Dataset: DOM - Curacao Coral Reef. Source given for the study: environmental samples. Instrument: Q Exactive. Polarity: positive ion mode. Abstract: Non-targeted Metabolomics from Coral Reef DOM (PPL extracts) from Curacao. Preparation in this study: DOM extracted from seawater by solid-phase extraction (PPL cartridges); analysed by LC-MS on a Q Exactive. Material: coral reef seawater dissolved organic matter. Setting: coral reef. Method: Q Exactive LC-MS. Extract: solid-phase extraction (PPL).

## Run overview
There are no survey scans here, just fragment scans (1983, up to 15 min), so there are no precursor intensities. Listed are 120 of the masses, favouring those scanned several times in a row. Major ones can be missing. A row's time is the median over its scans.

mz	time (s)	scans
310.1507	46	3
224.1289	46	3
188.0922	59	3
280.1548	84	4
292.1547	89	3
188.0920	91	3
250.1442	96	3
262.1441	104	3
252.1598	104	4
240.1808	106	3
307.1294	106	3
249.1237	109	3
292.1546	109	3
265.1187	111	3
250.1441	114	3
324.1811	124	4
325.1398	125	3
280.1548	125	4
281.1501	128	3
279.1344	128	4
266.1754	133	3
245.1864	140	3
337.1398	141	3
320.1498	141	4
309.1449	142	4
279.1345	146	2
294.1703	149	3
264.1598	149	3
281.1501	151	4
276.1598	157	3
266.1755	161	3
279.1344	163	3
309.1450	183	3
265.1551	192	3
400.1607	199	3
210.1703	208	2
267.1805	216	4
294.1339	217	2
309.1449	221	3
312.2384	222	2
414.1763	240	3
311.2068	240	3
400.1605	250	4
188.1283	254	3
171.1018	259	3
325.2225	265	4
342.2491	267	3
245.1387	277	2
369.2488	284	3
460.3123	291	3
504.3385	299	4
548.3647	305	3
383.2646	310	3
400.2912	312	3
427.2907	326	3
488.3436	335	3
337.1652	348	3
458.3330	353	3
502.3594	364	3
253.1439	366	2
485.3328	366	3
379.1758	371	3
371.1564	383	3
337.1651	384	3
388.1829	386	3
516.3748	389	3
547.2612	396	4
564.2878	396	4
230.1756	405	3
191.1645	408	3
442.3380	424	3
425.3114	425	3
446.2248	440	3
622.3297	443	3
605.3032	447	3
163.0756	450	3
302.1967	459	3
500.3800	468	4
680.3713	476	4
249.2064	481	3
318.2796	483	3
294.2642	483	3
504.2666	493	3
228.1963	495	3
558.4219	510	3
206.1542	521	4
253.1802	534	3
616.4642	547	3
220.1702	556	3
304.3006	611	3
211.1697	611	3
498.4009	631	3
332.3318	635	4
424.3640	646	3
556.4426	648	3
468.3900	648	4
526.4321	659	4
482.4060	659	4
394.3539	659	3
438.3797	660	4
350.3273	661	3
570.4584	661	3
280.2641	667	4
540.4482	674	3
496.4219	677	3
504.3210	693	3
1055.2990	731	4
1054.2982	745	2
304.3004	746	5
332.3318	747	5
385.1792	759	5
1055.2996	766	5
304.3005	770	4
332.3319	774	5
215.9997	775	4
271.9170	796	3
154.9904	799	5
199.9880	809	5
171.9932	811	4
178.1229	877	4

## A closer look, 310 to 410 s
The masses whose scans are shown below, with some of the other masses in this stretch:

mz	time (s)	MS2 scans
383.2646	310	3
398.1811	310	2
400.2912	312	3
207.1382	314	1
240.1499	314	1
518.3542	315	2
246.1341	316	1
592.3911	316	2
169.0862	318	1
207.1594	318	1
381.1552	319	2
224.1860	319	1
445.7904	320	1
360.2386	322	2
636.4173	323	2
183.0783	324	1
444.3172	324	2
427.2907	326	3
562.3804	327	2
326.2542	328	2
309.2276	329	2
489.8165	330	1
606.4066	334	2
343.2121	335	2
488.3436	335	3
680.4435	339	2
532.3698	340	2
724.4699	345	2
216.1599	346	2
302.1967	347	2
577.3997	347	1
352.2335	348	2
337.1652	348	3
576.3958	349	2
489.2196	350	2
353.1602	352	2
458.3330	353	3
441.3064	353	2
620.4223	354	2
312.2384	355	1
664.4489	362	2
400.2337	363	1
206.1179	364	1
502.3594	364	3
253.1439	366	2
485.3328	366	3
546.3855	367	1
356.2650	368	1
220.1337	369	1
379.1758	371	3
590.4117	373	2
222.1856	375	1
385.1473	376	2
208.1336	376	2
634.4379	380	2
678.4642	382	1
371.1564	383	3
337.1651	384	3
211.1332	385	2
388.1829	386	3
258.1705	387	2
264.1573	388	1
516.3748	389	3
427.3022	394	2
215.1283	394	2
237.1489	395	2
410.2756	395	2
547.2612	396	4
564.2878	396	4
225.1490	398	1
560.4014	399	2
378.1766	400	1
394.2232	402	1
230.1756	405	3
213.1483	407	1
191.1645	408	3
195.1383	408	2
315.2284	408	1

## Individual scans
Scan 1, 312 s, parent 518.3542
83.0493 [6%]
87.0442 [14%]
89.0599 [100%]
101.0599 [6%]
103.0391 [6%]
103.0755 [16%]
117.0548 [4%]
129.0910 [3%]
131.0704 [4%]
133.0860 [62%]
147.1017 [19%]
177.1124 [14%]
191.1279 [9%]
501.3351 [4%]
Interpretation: Likely formula C23H48O11 ([M+NH4]+, ion C23H52NO11+). Confidence 0.94.
Peak formulas, by exact mass: m/z 83.0493 C5H7O+ | m/z 87.0442 C4H7O2+ | m/z 89.0599 C4H9O2+ | m/z 101.0599 C5H9O2+ | m/z 103.0391 C4H7O3+ | m/z 103.0755 C5H11O2+ | m/z 117.0548 C5H9O3+ | m/z 133.0860 C6H13O3+ | m/z 147.1017 C7H15O3+ | m/z 177.1124 C8H17O4+ | m/z 191.1279 C9H19O4+

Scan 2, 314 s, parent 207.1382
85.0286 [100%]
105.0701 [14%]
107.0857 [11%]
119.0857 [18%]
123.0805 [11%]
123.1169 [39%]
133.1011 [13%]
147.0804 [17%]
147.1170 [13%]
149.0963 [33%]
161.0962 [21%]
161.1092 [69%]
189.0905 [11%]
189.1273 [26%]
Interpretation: The ion is C13H19O2+. Confidence 0.99.
Possible structures for C13H18O2 [M+H]+ (probability): CC1=C(C(=O)C=CCO)C(C)(C)CC=C1, p=0.16 | CC(=O)C=C(O)C1=C(C)C=CCC1(C)C, p=0.09 | other, p=0.75
Peak formulas, by exact mass: m/z 85.0286 C4H5O2+ (loss of C9H14) | m/z 105.0701 C8H9+ (loss of C5H10O2) | m/z 107.0857 C8H11+ (loss of C5H8O2) | m/z 119.0857 C9H11+ (loss of C4H8O2) | m/z 123.0805 C8H11O+ (loss of C5H8O) | m/z 123.1169 C9H15+ (loss of C4H4O2) | m/z 133.1011 C10H13+ (loss of C3H6O2) | m/z 147.0804 C10H11O+ (loss of C3H8O) | m/z 147.1170 C11H15+ (loss of C2H4O2) | m/z 149.0963 C10H13O+ (loss of C3H6O) | m/z 161.0962 C11H13O+ (loss of C2H6O) | m/z 189.1273 C13H17O+ (loss of H2O)

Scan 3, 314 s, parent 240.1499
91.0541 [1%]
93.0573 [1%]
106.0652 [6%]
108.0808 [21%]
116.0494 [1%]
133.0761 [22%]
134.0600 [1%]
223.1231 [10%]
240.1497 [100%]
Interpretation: C15H17N3, seen as [M+H]+. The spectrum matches Ditolylguanidine, c1ccc(C)c(NC(=N)Nc2ccccc2C)c1 (MSI level 2).
Peak formulas, by exact mass: m/z 91.0541 C7H7+ (*c1ccccc1C) | m/z 106.0652 C7H8N+ (*Nc1ccccc1C) | m/z 108.0808 C7H10N+ (*Nc1ccccc1C) | m/z 116.0494 C8H6N+ (loss of C7H12N2) | m/z 133.0761 C8H9N2+ (*C(=N)Nc1ccccc1C) | m/z 223.1231 C15H15N2+ (loss of NH3) | m/z 240.1497 precursor

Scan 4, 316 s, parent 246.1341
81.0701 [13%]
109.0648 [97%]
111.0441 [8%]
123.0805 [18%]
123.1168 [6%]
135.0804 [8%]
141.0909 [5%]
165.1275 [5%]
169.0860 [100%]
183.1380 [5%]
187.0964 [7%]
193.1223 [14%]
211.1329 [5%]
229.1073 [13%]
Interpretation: Likely formula C11H16O5 ([M+NH4]+, ion C11H20NO5+). Confidence 0.99.
Peak formulas, by exact mass: m/z 81.0701 C6H9+ (loss of C5H11NO5) | m/z 109.0648 C7H9O+ (loss of C4H11NO4) | m/z 111.0441 C6H7O2+ (loss of C5H13NO3) | m/z 123.0805 C8H11O+ (loss of C3H9NO4) | m/z 123.1168 C9H15+ (loss of C2H5NO5) | m/z 135.0804 C9H11O+ | m/z 141.0909 C8H13O2+ (loss of C3H7NO3) | m/z 169.0860 C9H13O3+ (loss of C2H7NO2) | m/z 187.0964 C9H15O4+ (loss of C2H5NO) | m/z 229.1073 C11H17O5+ (loss of NH3)

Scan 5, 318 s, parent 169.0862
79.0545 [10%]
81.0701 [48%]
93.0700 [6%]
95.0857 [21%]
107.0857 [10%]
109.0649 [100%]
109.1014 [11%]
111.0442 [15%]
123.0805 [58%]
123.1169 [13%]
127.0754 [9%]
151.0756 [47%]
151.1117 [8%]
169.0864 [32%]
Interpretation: The ion is C9H13O3+. Confidence 1.00.
Peak formulas, by exact mass: m/z 79.0545 C6H7+ (loss of C3H6O3) | m/z 81.0701 C6H9+ (loss of C3H4O3) | m/z 93.0700 C7H9+ (loss of C2H4O3) | m/z 95.0857 C7H11+ (loss of C2H2O3) | m/z 107.0857 C8H11+ (loss of CH2O3) | m/z 109.0649 C7H9O+ (loss of C2H4O2) | m/z 111.0442 C6H7O2+ (loss of C3H6O) | m/z 123.0805 C8H11O+ (loss of CH2O2) | m/z 127.0754 C7H11O2+ (loss of C2H2O) | m/z 151.0756 C9H11O2+ (loss of H2O) | m/z 169.0864 precursor

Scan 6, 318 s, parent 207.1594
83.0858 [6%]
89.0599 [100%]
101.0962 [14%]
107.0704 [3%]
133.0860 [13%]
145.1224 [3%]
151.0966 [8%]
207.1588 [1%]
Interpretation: The ion is C10H23O4+. Confidence 1.00. Likely class: Organooxygen compounds.
Peak formulas, by exact mass: m/z 83.0858 C6H11+ | m/z 89.0599 C4H9O2+ (loss of C6H14O2) | m/z 101.0962 C6H13O+ (loss of C4H10O3) | m/z 133.0860 C6H13O3+ (loss of C4H10O) | m/z 151.0966 C6H15O4+ (loss of C4H8) | m/z 207.1588 precursor

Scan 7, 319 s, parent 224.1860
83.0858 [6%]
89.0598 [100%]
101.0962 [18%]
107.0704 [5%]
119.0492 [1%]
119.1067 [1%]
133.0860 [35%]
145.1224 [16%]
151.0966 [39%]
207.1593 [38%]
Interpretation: Best structure, with high confidence: Triethylene glycol monobutyl ether, CCCCOCCOCCOCCO (C10H22O4, [M+NH4]+). Confidence 0.96. Likely class: Organooxygen compounds.
Possible structures for C10H22O4 [M+NH4]+ (probability): Triethylene glycol monobutyl ether, CCCCOCCOCCOCCO, p=0.96 | other, p=0.04
Peak formulas, by exact mass: m/z 83.0858 C6H11+ | m/z 89.0598 C4H9O2+ (*CCOCCO) | m/z 101.0962 C6H13O+ (*CCOCCCC) | m/z 107.0704 C4H11O3+ (*OCCOCCO) | m/z 145.1224 C8H17O2+ (*CCOCCOCCCC) | m/z 151.0966 C6H15O4+ (*OCCOCCOCCO) | m/z 207.1593 C10H23O4+ (loss of NH3)

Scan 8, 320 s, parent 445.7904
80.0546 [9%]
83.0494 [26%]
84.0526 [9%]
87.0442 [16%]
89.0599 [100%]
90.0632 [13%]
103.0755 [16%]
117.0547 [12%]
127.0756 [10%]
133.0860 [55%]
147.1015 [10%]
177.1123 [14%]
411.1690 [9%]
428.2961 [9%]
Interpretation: Low-mass fragments fit 147.1015 C7H15O3+, 133.0860 C6H13O3+, 127.0756 C7H11O2+, 117.0547 C5H9O3+, 103.0755 C5H11O2+, 89.0599 C4H9O2+, 87.0442 C4H7O2+, 83.0494 C5H7O+. No confident formula. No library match.

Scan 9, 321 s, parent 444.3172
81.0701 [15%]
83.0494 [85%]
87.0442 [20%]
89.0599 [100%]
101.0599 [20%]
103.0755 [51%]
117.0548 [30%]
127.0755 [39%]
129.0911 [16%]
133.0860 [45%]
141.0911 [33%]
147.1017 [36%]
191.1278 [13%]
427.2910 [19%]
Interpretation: Likely formula C20H42O9 ([M+NH4]+, ion C20H46NO9+). Confidence 0.99.
Peak formulas, by exact mass: m/z 81.0701 C6H9+ | m/z 83.0494 C5H7O+ | m/z 87.0442 C4H7O2+ | m/z 89.0599 C4H9O2+ | m/z 101.0599 C5H9O2+ | m/z 103.0755 C5H11O2+ | m/z 117.0548 C5H9O3+ | m/z 127.0755 C7H11O2+ | m/z 129.0911 C7H13O2+ | m/z 133.0860 C6H13O3+ | m/z 141.0911 C8H13O2+ | m/z 147.1017 C7H15O3+ | m/z 191.1278 C9H19O4+ | m/z 427.2910 C20H43O9+ (loss of NH3)

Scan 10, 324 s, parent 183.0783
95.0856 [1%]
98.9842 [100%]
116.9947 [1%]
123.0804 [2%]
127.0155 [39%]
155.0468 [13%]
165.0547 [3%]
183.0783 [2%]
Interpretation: Best structure, with high confidence: Triethyl phosphate, CCOP(=O)(OCC)OCC (C6H15O4P, [M+H]+). Confidence 0.98.
Possible structures for C6H15O4P [M+H]+ (probability): Triethyl phosphate, CCOP(=O)(OCC)OCC, p=0.98 | other, p=0.02
Peak formulas, by exact mass: m/z 98.9842 H4O4P+ (loss of C6H12) | m/z 127.0155 C2H8O4P+ (loss of C4H8) | m/z 155.0468 C4H12O4P+ (loss of C2H4) | m/z 183.0783 precursor

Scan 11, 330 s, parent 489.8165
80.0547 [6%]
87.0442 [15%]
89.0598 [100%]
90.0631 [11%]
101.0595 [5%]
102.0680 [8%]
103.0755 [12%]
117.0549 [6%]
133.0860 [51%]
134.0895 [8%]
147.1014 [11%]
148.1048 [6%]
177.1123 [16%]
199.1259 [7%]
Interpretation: Low-mass fragments fit 147.1014 C7H15O3+, 133.0860 C6H13O3+, 117.0549 C5H9O3+, 103.0755 C5H11O2+, 89.0598 C4H9O2+, 87.0442 C4H7O2+. No confident formula. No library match.

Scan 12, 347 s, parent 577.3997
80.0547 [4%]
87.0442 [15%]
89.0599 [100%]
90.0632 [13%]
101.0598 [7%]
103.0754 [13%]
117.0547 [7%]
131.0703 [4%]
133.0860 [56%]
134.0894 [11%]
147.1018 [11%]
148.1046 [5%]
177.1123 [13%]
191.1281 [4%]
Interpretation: Likely formula C26H54O12 ([M+NH4]+, ion C26H58NO12+). The selected precursor is its M+1 isotope peak. Confidence 0.78.

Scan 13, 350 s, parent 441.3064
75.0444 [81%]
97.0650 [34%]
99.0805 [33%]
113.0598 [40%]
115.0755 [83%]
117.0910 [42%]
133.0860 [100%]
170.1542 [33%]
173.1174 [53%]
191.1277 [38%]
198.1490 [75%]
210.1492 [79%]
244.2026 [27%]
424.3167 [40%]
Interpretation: Likely formula C21H44O9 ([M+H]+, ion C21H45O9+). A better scan would help confirm this. Confidence 0.90.
Peak formulas, by exact mass: m/z 75.0444 C3H7O2+ | m/z 97.0650 C6H9O+ | m/z 99.0805 C6H11O+ | m/z 113.0598 C6H9O2+ | m/z 115.0755 C6H11O2+ | m/z 117.0910 C6H13O2+ | m/z 133.0860 C6H13O3+ | m/z 173.1174 C9H17O3+ | m/z 191.1277 C9H19O4+

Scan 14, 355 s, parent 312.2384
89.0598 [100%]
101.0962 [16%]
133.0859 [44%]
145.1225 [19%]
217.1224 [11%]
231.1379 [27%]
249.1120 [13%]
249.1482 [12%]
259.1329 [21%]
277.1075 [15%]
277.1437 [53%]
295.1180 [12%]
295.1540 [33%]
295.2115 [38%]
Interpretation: Tentatively 2-[2-[2-[2-(2-butoxyethoxy)ethoxy]ethoxy]ethoxy]ethanol, CCCCOCCOCCOCCOCCOCCO (C14H30O6, [M+NH4]+). Confidence 0.60. Likely class: Organooxygen compounds.
Possible structures for C14H30O6 [M+NH4]+ (probability): 2-[2-[2-[2-(2-butoxyethoxy)ethoxy]ethoxy]ethoxy]ethanol, CCCCOCCOCCOCCOCCOCCO, p=0.60 | other, p=0.40
Peak formulas, by exact mass: m/z 89.0598 C4H9O2+ | m/z 101.0962 C6H13O+ | m/z 133.0859 C6H13O3+ | m/z 145.1225 C8H17O2+ | m/z 295.2115 C14H31O6+ (loss of NH3)

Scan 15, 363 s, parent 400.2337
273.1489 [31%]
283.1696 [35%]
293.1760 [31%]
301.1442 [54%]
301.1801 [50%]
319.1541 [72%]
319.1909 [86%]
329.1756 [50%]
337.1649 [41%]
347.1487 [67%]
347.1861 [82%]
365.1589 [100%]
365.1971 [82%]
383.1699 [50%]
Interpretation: Likely formula C20H30O7 ([M+NH4]+, ion C20H34NO7+). Confidence 0.91.
Peak formulas, by exact mass: m/z 273.1489 C17H21O3+ | m/z 283.1696 C19H23O2+ | m/z 293.1760 C17H25O4+ (loss of C3H9NO3) | m/z 301.1442 C18H21O4+ | m/z 301.1801 C19H25O3+ | m/z 319.1541 C18H23O5+ | m/z 319.1909 C19H27O4+ | m/z 329.1756 C20H25O4+ | m/z 337.1649 C18H25O6+ | m/z 347.1861 C20H27O5+ (loss of 2 H2O + NH3) | m/z 365.1971 C20H29O6+ (loss of H2O + NH3)

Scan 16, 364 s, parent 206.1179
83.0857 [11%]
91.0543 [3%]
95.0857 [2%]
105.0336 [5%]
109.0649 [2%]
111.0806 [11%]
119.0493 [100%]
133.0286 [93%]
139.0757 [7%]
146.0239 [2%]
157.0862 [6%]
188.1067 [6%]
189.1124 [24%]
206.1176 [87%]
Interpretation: Tentative composition C12H16NO2+. The call may need more than this one scan. Confidence 0.84.
Peak formulas, by exact mass: m/z 83.0857 C6H11+ (loss of C6H5NO2) | m/z 105.0336 C7H5O+ (loss of C5H11NO) | m/z 111.0806 C7H11O+ (loss of C5H5NO) | m/z 119.0493 C8H7O+ (loss of C4H9NO) | m/z 133.0286 C8H5O2+ (loss of C4H11N) | m/z 139.0757 C8H11O2+ (loss of C4H5N) | m/z 188.1067 C12H14NO+ (loss of H2O) | m/z 206.1176 precursor

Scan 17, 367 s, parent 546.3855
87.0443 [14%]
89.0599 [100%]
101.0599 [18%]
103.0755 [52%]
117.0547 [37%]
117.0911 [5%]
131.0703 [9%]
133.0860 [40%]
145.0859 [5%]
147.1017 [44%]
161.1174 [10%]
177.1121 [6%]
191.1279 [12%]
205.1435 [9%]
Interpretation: Likely formula C25H52O11 ([M+NH4]+, ion C25H56NO11+). Confidence 0.97. Likely class: Organooxygen compounds.
Peak formulas, by exact mass: m/z 87.0443 C4H7O2+ | m/z 89.0599 C4H9O2+ | m/z 101.0599 C5H9O2+ | m/z 103.0755 C5H11O2+ | m/z 117.0547 C5H9O3+ | m/z 117.0911 C6H13O2+ | m/z 131.0703 C6H11O3+ | m/z 133.0860 C6H13O3+ | m/z 145.0859 C7H13O3+ | m/z 147.1017 C7H15O3+ | m/z 161.1174 C8H17O3+ | m/z 177.1121 C8H17O4+ | m/z 191.1279 C9H19O4+ | m/z 205.1435 C10H21O4+

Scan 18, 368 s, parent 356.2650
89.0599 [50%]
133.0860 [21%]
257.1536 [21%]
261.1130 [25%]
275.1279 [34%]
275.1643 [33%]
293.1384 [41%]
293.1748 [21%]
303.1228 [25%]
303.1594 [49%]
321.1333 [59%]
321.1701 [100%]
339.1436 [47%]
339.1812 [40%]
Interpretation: Likely formula C16H34O7 ([M+NH4]+, ion C16H38NO7+). Much of the strong signal is not assigned to this ion.

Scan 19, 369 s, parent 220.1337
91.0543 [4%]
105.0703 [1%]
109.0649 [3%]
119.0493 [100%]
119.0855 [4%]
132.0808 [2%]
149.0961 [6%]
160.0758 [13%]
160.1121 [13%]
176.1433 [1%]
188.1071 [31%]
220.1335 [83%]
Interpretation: The ion is C13H18NO2+. Confidence 1.00.
Peak formulas, by exact mass: m/z 91.0543 C7H7+ (loss of C6H11NO2) | m/z 119.0493 C8H7O+ (loss of C5H11NO) | m/z 119.0855 C9H11+ (loss of C4H7NO2) | m/z 149.0961 C10H13O+ (loss of C3H5NO) | m/z 160.0758 C10H10NO+ (loss of C3H8O) | m/z 160.1121 C11H14N+ (loss of C2H4O2) | m/z 188.1071 C12H14NO+ (loss of CH4O) | m/z 220.1335 precursor

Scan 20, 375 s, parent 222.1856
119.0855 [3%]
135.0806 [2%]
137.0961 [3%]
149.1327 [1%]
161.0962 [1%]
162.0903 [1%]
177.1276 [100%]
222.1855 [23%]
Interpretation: The ion is C14H24NO+. Confidence 0.99.
Peak formulas, by exact mass: m/z 177.1276 C12H17O+ (loss of C2H7N) | m/z 222.1855 precursor

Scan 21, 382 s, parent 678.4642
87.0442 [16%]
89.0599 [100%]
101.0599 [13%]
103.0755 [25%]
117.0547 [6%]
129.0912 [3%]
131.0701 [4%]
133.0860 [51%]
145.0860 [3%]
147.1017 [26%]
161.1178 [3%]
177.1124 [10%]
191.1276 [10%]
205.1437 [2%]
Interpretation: Likely formula C31H64O14 ([M+NH4]+, ion C31H68NO14+). Confidence 0.93.
Peak formulas, by exact mass: m/z 87.0442 C4H7O2+ | m/z 89.0599 C4H9O2+ | m/z 101.0599 C5H9O2+ | m/z 103.0755 C5H11O2+ | m/z 117.0547 C5H9O3+ | m/z 131.0701 C6H11O3+ | m/z 133.0860 C6H13O3+ | m/z 147.1017 C7H15O3+ | m/z 177.1124 C8H17O4+ | m/z 191.1276 C9H19O4+

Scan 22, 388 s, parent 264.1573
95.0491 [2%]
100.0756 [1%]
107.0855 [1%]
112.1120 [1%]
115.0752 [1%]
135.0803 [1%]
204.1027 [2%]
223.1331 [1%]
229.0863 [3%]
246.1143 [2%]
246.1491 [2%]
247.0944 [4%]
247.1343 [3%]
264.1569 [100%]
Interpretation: The ion is C13H23NNaO3+. Another ion of the same compound would help confirm this. Confidence 0.92.
Peak formulas, by exact mass: m/z 95.0491 C6H7O+ (loss of C7H16NNaO2) | m/z 100.0756 C5H10NO+ (loss of C8H13NaO2) | m/z 107.0855 C8H11+ (loss of C5H12NNaO3) | m/z 112.1120 C7H14N+ (loss of C6H9NaO3) | m/z 115.0752 C6H11O2+ (loss of C7H12NNaO) | m/z 135.0803 C9H11O+ | m/z 223.1331 C13H19O3+ | m/z 264.1569 precursor

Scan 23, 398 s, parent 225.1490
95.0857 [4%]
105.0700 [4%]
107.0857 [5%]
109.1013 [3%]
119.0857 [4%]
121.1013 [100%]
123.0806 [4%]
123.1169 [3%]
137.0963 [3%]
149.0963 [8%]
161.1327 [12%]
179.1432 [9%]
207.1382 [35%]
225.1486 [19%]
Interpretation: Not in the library, but it fragments like 2-Methyl-3-methoxy-4-phenylbutyric acid (COC(Cc1ccccc1)C(C)C(=O)O) offset by +16.0313 = +CH4. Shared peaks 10, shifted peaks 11. Formula C13H20O3, [M+H]+. The scaffold is a hypothesis.
Peak formulas, by exact mass: m/z 95.0857 C7H11+ (loss of C6H10O3) | m/z 105.0700 C8H9+ (loss of C5H12O3) | m/z 107.0857 C8H11+ (loss of C5H10O3) | m/z 109.1013 C8H13+ (loss of C5H8O3) | m/z 119.0857 C9H11+ (loss of C4H10O3) | m/z 121.1013 C9H13+ (loss of C4H8O3) | m/z 123.0806 C8H11O+ (loss of C5H10O2) | m/z 123.1169 C9H15+ (loss of C4H6O3) | m/z 149.0963 C10H13O+ (loss of C3H8O2) | m/z 161.1327 C12H17+ (loss of CH2O2 + H2O) | m/z 179.1432 C12H19O+ (loss of CH2O2) | m/z 207.1382 C13H19O2+ (loss of H2O) | m/z 225.1486 precursor

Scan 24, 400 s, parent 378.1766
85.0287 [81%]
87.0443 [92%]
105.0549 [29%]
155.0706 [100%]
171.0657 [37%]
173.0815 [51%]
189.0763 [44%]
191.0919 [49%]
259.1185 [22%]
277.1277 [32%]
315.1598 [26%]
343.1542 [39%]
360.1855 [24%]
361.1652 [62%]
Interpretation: Likely formula C16H24O9 ([M+NH4]+, ion C16H28NO9+). Confidence 0.95.
Peak formulas, by exact mass: m/z 85.0287 C4H5O2+ | m/z 87.0443 C4H7O2+ | m/z 105.0549 C4H9O3+ | m/z 155.0706 C8H11O3+ | m/z 171.0657 C8H11O4+ | m/z 173.0815 C8H13O4+ | m/z 189.0763 C8H13O5+ (loss of C8H15NO4) | m/z 191.0919 C8H15O5+ (loss of C8H13NO4) | m/z 259.1185 C12H19O6+ (loss of C4H9NO3) | m/z 277.1277 C12H21O7+ (loss of C4H7NO2)

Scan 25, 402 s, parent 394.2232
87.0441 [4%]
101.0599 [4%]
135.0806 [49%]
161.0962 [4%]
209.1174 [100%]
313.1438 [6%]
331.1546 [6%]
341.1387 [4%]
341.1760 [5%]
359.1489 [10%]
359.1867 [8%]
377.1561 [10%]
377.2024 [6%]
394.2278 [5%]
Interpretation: Likely Bisphenol A bis(2,3-dihydroxypropyl) ether, CC(C)(c1ccc(OCC(O)CO)cc1)c1ccc(OCC(O)CO)cc1 or a close isomer (C21H28O6, [M+NH4]+). Confidence 0.89. Likely class: Benzene and substituted derivatives.
Possible structures for C21H28O6 [M+NH4]+ (probability): Bisphenol A bis(2,3-dihydroxypropyl) ether, CC(C)(c1ccc(OCC(O)CO)cc1)c1ccc(OCC(O)CO)cc1, p=0.44 | other, p=0.56
Peak formulas, by exact mass: m/z 101.0599 C5H9O2+ | m/z 135.0806 C9H11O+ | m/z 161.0962 C11H13O+ | m/z 209.1174 C12H17O3+ (loss of C9H15NO3) | m/z 313.1438 C19H21O4+ | m/z 331.1546 C19H23O5+ | m/z 341.1760 C21H25O4+ (loss of 2 H2O + NH3) | m/z 359.1867 C21H27O5+ (loss of H2O + NH3)

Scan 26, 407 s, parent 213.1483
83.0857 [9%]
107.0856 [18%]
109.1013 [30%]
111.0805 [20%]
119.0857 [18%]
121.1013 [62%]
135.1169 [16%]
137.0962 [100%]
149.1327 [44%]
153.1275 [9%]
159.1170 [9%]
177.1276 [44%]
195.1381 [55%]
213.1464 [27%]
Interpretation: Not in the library, but it fragments like Loliolide (CC1(C)CC(O)CC2(C)OC(=O)C=C12) offset by +16.0313 = +CH4. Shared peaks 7, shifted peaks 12. Likely C12H20O3, observed as [M+H]+. The scaffold is a hypothesis.
Peak formulas, by exact mass: m/z 107.0856 C8H11+ (loss of C4H10O3) | m/z 109.1013 C8H13+ (loss of C4H8O3) | m/z 111.0805 C7H11O+ (loss of C5H10O2) | m/z 119.0857 C9H11+ | m/z 121.1013 C9H13+ (loss of C3H8O3) | m/z 135.1169 C10H15+ (loss of C2H6O3) | m/z 137.0962 C9H13O+ (loss of C3H8O2) | m/z 149.1327 C11H17+ (loss of CH2O2 + H2O) | m/z 153.1275 C10H17O+ (loss of C2H4O2) | m/z 159.1170 C12H15+ (loss of 3 H2O) | m/z 177.1276 C12H17O+ (loss of 2 H2O) | m/z 195.1381 C12H19O2+ (loss of H2O) | m/z 213.1464 precursor

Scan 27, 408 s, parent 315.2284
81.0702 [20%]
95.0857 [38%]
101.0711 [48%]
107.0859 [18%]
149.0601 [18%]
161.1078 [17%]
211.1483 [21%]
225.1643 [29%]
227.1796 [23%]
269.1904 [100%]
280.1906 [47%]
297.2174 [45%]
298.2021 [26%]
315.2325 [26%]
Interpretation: Likely formula C16H30N2O4 ([M+H]+, ion C16H31N2O4+). Confidence 0.76.
Peak formulas, by exact mass: m/z 81.0702 C6H9+ | m/z 95.0857 C7H11+ | m/z 101.0711 C4H9N2O+ | m/z 107.0859 C8H11+ | m/z 149.0601 C9H9O2+ | m/z 161.1078 C10H13N2+ | m/z 280.1906 C16H26NO3+ (loss of H2O + NH3) | m/z 297.2174 C16H29N2O3+ (loss of H2O) | m/z 298.2021 C16H28NO4+ (loss of NH3)

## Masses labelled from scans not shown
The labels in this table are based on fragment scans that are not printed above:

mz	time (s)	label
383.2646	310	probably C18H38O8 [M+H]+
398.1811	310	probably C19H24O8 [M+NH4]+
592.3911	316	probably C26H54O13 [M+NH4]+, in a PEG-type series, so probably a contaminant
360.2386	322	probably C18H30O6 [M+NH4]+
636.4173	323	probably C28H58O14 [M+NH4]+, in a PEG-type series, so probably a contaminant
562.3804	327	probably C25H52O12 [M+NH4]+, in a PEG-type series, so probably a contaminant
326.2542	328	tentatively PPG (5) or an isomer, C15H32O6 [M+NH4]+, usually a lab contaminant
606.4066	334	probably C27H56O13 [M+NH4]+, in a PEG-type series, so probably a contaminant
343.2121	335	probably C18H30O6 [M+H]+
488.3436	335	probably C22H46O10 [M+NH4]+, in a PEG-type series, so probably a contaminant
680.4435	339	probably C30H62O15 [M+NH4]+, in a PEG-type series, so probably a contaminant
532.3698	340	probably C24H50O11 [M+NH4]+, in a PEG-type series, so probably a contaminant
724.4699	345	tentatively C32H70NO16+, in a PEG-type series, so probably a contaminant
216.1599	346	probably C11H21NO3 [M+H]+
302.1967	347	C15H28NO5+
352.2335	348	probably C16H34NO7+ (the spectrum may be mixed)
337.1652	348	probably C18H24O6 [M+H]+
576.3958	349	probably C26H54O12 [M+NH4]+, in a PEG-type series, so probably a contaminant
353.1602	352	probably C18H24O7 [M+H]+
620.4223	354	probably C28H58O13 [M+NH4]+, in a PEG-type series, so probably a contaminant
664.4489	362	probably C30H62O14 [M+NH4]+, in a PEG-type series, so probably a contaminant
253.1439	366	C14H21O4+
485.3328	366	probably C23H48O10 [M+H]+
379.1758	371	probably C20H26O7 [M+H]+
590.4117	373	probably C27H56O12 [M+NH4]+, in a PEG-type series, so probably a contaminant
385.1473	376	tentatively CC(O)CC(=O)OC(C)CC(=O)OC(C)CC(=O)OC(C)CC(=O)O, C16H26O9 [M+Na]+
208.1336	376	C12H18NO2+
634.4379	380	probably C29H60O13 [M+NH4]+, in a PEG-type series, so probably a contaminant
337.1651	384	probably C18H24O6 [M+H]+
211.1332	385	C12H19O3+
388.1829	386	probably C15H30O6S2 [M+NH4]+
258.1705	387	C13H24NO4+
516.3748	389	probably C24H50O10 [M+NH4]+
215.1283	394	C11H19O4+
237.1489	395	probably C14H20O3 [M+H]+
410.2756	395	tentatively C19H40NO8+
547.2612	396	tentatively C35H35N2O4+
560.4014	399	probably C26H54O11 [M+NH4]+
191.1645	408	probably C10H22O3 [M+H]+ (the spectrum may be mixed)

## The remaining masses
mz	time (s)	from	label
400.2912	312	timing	probably [M+NH4]+ of the molecule that gives 383.2646 (C18H38O8)
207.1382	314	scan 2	C13H19O2+
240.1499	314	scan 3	putatively Ditolylguanidine, C15H17N3 [M+H]+, usually a lab contaminant
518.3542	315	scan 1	probably C23H48O11 [M+NH4]+, in a PEG-type series, so probably a contaminant
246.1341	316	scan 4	probably C11H16O5 [M+NH4]+
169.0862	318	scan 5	C9H13O3+
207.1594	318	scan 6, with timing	probably [M+H]+ of the molecule that gives 224.1860 (Triethylene glycol monobutyl ether), usually a lab contaminant
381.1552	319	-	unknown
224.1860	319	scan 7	Triethylene glycol monobutyl ether, C10H22O4 [M+NH4]+, usually a lab contaminant
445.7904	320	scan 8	unknown
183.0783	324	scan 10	Triethyl phosphate, C6H15O4P [M+H]+, usually a lab contaminant
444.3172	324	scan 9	probably C20H42O9 [M+NH4]+, in a PEG-type series, so probably a contaminant
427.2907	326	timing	probably [M+H]+ of the molecule that gives 444.3172 (C20H42O9), in a PEG-type series, so probably a contaminant
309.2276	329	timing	probably [M+H]+ of the molecule that gives 326.2542 (tentatively PPG (5) or an isomer), usually a lab contaminant
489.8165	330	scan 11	unknown
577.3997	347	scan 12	perhaps an isotope peak of C26H58NO12+
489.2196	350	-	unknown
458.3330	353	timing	probably [M+NH4]+ of the molecule that gives 441.3064 (C21H44O9)
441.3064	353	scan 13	probably C21H44O9 [M+H]+
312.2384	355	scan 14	tentatively 2-[2-[2-[2-(2-butoxyethoxy)ethoxy]ethoxy]ethoxy]ethanol, C14H30O6 [M+NH4]+, usually a lab contaminant
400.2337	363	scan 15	probably C20H30O7 [M+NH4]+
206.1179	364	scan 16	tentatively C12H16NO2+
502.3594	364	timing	probably [M+NH4]+ of the molecule that gives 485.3328 (C23H48O10)
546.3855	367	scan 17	probably C25H52O11 [M+NH4]+, in a PEG-type series, so probably a contaminant
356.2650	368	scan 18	probably C16H34O7 [M+NH4]+ (the spectrum may be mixed)
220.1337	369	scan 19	C13H18NO2+
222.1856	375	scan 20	C14H24NO+
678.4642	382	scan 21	probably C31H64O14 [M+NH4]+, in a PEG-type series, so probably a contaminant
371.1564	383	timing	probably [M+H]+ of the molecule that gives 388.1829 (C15H30O6S2)
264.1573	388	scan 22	probably C13H23NNaO3+
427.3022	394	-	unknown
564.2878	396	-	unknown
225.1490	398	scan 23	probably C13H20O3 [M+H]+
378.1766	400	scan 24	probably C16H24O9 [M+NH4]+
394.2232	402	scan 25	likely Bisphenol A bis(2,3-dihydroxypropyl) ether or an isomer, C21H28O6 [M+NH4]+, usually a lab contaminant
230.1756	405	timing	probably [M+NH4]+ of the molecule that gives 213.1483 (C12H20O3)
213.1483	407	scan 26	probably C12H20O3 [M+H]+
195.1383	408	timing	probably [M+H-H2O]+ of the molecule that gives 213.1483 (C12H20O3)
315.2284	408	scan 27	probably C16H30N2O4 [M+H]+

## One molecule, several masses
- At 310 s, 2 masses probably come from one molecule, C18H38O8: 383.2646 [M+H]+ and 400.2912 [M+NH4]+.
- At 319 s, 2 masses probably come from one molecule, Triethylene glycol monobutyl ether (C10H22O4), usually a lab contaminant: 224.1860 [M+NH4]+ and 207.1594 [M+H]+.
- At 324 s, 2 masses probably come from one molecule, C20H42O9, in a PEG-type series, so probably a contaminant: 444.3172 [M+NH4]+ and 427.2907 [M+H]+.
- At 328 s, 2 masses probably come from one molecule, tentatively PPG (5) or an isomer (C15H32O6), usually a lab contaminant: 326.2542 [M+NH4]+ and 309.2276 [M+H]+.
- At 353 s, 2 masses probably come from one molecule, C21H44O9: 441.3064 [M+H]+ and 458.3330 [M+NH4]+.
- At 366 s, 2 masses probably come from one molecule, C23H48O10: 485.3328 [M+H]+ and 502.3594 [M+NH4]+.
- At 386 s, 2 masses probably come from one molecule, C15H30O6S2: 388.1829 [M+NH4]+ and 371.1564 [M+H]+.
- At 407 s, 3 masses probably come from one molecule, C12H20O3: 213.1483 [M+H]+, 230.1756 [M+NH4]+ and 195.1383 [M+H-H2O]+.